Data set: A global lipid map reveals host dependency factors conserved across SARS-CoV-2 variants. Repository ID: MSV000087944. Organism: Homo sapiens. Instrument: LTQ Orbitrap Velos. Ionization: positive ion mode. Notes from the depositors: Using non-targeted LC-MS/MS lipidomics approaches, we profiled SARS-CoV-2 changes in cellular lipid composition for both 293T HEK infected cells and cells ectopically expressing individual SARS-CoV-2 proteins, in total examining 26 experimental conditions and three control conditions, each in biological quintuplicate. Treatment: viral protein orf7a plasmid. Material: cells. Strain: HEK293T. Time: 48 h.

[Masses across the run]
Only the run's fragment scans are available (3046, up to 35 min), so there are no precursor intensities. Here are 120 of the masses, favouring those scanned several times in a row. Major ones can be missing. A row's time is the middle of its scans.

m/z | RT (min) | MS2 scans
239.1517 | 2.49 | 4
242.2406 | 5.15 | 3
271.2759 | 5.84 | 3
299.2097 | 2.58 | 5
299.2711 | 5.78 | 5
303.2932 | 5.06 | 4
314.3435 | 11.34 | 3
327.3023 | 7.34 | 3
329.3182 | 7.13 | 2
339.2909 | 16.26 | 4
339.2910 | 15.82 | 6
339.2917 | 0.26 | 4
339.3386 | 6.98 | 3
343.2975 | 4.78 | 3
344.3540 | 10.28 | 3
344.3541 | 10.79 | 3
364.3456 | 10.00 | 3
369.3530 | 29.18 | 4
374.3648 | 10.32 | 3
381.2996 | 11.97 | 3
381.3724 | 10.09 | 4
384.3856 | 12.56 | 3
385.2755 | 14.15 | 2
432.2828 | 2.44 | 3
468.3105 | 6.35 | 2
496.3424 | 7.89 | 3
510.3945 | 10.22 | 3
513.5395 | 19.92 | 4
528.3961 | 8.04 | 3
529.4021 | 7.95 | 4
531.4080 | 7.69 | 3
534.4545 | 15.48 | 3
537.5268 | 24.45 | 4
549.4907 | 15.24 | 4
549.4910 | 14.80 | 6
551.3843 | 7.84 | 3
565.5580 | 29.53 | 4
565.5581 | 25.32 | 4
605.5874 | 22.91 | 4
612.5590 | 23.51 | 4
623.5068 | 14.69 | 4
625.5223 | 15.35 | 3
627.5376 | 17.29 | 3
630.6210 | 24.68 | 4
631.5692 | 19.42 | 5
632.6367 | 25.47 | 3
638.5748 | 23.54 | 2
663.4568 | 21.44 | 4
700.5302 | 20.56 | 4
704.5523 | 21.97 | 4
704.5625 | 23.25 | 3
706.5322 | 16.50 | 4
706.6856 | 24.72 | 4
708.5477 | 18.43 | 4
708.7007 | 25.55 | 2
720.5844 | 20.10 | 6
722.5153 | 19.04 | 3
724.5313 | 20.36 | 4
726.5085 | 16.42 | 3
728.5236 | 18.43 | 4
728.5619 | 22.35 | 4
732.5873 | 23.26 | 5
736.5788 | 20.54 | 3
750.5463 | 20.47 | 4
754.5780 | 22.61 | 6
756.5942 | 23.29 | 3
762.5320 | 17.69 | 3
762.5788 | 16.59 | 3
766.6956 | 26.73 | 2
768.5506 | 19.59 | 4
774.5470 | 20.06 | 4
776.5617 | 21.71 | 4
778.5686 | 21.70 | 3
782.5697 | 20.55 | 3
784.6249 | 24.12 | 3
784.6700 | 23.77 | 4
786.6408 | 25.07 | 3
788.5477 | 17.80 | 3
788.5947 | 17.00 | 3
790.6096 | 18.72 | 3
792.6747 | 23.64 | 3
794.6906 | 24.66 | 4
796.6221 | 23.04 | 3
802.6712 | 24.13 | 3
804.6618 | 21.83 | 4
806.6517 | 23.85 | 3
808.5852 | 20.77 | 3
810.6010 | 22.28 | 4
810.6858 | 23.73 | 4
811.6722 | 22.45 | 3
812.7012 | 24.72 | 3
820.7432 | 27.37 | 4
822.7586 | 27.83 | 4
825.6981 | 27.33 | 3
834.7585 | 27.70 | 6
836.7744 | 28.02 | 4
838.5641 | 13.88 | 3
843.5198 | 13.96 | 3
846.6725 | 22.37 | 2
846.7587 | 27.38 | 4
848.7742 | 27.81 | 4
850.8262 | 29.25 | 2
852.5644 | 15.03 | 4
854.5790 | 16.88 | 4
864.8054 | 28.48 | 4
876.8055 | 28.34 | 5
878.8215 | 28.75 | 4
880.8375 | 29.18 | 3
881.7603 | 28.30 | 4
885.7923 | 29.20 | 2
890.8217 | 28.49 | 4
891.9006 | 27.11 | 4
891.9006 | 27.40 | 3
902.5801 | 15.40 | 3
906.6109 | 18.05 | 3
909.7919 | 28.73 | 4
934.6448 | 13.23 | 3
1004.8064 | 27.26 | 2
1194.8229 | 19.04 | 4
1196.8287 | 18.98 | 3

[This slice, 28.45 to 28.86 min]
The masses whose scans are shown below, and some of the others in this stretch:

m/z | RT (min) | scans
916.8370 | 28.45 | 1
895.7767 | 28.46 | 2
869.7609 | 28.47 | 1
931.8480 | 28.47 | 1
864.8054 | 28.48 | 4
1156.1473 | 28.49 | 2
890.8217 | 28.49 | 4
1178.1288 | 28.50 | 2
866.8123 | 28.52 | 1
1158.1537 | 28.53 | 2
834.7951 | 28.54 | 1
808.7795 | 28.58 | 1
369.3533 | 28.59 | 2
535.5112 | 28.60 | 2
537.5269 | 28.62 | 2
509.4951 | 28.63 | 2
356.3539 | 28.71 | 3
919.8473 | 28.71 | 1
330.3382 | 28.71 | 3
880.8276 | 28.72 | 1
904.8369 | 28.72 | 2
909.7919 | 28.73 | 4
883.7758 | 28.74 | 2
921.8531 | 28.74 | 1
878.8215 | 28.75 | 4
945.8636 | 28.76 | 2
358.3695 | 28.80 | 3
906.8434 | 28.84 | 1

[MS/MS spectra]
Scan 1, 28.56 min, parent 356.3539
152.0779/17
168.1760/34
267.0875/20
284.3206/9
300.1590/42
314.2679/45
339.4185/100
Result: Composition C22H46NO2+; not identified further.

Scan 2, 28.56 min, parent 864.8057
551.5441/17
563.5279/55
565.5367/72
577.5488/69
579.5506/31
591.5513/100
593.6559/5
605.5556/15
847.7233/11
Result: Composition C54H106NO6+; not identified further. A better scan would help confirm this.

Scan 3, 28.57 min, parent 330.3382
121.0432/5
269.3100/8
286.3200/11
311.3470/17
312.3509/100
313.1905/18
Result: Best ion formula, uncertain: C20H44NO2+. Much of the strong signal is not assigned to this ion.

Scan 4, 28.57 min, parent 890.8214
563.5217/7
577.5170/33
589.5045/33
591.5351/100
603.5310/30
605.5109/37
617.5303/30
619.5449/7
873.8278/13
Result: Composition C56H108NO6+; not identified further.

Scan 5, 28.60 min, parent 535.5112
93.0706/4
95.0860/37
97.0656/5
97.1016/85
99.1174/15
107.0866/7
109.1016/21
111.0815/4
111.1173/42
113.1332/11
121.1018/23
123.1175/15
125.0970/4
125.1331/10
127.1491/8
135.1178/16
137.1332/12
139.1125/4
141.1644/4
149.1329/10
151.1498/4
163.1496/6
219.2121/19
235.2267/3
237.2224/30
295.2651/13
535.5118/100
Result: Best ion formula, uncertain: C35H67O3+.
Assigned peaks: 535.5118 C35H67O3+ precursor; 295.2651 C19H35O2+; 237.2224 C16H29O+; 219.2121 C16H27+; 163.1496 C12H19+; 151.1498 C11H19+; 149.1329 C11H17+; 141.1644 C10H21+; 139.1125 C9H15O+; 137.1332 C10H17+; 135.1178 C10H15+; 127.1491 C9H19+; 125.1331 C9H17+; 125.0970 C8H13O+; 123.1175 C9H15+; 121.1018 C9H13+; 113.1332 C8H17+; 111.1173 C8H15+; 111.0815 C7H11O+; 109.1016 C8H13+; 107.0866 C8H11+; 99.1174 C7H15+; 97.1016 C7H13+; 97.0656 C6H9O+; 95.0860 C7H11+; 93.0706 C7H9+

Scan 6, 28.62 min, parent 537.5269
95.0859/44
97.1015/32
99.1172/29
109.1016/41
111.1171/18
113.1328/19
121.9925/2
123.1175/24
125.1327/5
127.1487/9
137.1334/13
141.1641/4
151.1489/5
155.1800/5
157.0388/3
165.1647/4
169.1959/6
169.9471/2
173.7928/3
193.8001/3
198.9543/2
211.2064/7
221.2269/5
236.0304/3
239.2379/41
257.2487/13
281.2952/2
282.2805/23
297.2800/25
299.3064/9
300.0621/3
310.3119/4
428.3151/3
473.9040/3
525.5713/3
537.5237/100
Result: Tentative formulas, best first: C35H69O3+, score 0.84. Top candidate: [M+H]+ of C35H68O3. Assuming C35H69O3+: fragment formulas: 297.2800 C19H37O2+, 257.2487 C16H33O2+, 239.2379 C16H31O+, 221.2269 C16H29+, 211.2064 C14H27O+, 169.1959 C12H25+, 165.1647 C12H21+, 155.1800 C11H23+, 151.1489 C11H19+, 141.1641 C10H21+, 137.1334 C10H17+, 127.1487 C9H19+, 125.1327 C9H17+, 123.1175 C9H15+, 113.1328 C8H17+, 111.1171 C8H15+, 109.1016 C8H13+, 99.1172 C7H15+, 97.1015 C7H13+, 95.0859 C7H11+.

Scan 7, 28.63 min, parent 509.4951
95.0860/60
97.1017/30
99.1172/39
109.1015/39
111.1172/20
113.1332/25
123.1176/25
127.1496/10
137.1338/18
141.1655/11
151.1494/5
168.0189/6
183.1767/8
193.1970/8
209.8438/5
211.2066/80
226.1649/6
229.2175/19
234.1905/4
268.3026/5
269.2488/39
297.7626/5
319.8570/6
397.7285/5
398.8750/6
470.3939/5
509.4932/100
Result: Best ion formula, uncertain: C33H65O3+.
Assigned peaks: 509.4932 C33H65O3+ precursor; 269.2488 C17H33O2+; 229.2175 C14H29O2+; 211.2066 C14H27O+; 193.1970 C14H25+; 151.1494 C11H19+; 141.1655 C10H21+; 137.1338 C10H17+; 127.1496 C9H19+; 123.1176 C9H15+; 113.1332 C8H17+; 111.1172 C8H15+; 109.1015 C8H13+; 99.1172 C7H15+; 97.1017 C7H13+; 95.0860 C7H11+

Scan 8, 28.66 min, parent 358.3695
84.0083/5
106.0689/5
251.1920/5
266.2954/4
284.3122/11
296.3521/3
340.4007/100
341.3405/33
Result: Best ion formula, uncertain: C22H48NO2+.

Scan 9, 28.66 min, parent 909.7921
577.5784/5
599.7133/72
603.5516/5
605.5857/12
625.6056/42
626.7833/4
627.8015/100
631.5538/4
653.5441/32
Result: Composition C57H106NaO6+; not identified further. A better scan would help confirm this.

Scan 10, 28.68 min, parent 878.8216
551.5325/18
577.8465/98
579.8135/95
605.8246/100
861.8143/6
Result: Best ion formula, uncertain: C55H108NO6+. A better scan would help confirm this. Much of the strong signal is not assigned to this ion.

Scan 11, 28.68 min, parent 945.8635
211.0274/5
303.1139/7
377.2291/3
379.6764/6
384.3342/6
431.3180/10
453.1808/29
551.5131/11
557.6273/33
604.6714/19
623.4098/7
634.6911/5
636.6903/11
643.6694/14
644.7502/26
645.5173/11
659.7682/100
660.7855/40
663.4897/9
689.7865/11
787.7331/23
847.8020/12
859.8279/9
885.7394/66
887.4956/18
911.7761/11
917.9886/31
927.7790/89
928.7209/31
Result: Best ion formula, uncertain: C59H113N2O6+. Another ion of the same compound would help confirm this.

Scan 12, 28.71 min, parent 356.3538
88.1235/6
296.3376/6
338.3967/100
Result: Composition C22H46NO2+; not identified further. Much of the strong signal is not assigned to this ion.

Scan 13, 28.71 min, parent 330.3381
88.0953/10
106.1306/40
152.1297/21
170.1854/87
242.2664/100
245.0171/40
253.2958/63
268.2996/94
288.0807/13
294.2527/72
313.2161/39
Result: Best ion formula, uncertain: C20H44NO2+. Much of the strong signal is not assigned to this ion.

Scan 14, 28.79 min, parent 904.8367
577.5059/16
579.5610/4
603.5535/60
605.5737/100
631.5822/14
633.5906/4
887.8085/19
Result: Composition C57H110NO6+; not identified further. A better scan would help confirm this.

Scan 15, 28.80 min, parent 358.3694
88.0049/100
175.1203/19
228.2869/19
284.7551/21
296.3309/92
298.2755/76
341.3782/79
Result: Best ion formula, uncertain: C22H48NO2+.

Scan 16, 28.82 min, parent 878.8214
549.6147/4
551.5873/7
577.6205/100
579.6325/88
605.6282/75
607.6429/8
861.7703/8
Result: Best ion formula, uncertain: C55H108NO6+.
Assigned peaks: 607.6429 C41H83O2+; 605.6282 C41H81O2+

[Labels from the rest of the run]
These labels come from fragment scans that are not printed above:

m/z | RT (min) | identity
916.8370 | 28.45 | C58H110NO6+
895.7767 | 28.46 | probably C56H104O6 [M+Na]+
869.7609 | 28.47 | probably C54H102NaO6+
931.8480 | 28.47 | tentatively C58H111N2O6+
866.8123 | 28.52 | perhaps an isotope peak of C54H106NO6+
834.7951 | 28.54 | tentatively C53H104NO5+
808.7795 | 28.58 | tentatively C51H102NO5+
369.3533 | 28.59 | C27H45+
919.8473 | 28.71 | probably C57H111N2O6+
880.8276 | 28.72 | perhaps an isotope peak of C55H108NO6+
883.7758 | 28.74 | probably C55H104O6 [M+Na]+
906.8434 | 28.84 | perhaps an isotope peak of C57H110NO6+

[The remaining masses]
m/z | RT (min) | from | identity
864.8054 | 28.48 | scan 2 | probably C54H106NO6+
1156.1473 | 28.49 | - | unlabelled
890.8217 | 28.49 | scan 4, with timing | probably [M+NH4]+ of the molecule that gives 895.7767 (C56H104O6)
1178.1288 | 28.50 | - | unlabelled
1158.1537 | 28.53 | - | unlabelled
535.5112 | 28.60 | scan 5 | tentatively C35H67O3+
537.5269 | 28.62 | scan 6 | unlabelled
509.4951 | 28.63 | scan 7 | tentatively C33H65O3+
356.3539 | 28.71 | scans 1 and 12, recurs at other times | probably C22H46NO2+ (perhaps background, or a peak's tail)
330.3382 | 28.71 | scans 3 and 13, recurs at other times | tentatively C20H44NO2+ (the spectrum may be mixed) (perhaps background, or a peak's tail)
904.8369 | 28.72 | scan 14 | probably C57H110NO6+
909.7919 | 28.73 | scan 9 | probably C57H106NaO6+
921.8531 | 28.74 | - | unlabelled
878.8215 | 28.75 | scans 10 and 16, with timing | probably [M+NH4]+ of the molecule that gives 883.7758 (C55H104O6)
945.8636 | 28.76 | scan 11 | tentatively C59H113N2O6+
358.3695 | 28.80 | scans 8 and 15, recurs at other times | tentatively C22H48NO2+ (perhaps background, or a peak's tail)

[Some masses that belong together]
- At 28.46 min, 2 masses probably come from one molecule, C56H104O6: 895.7767 [M+Na]+ and 890.8217 [M+NH4]+.
- At 28.74 min, 2 masses probably come from one molecule, C55H104O6: 883.7758 [M+Na]+ and 878.8215 [M+NH4]+.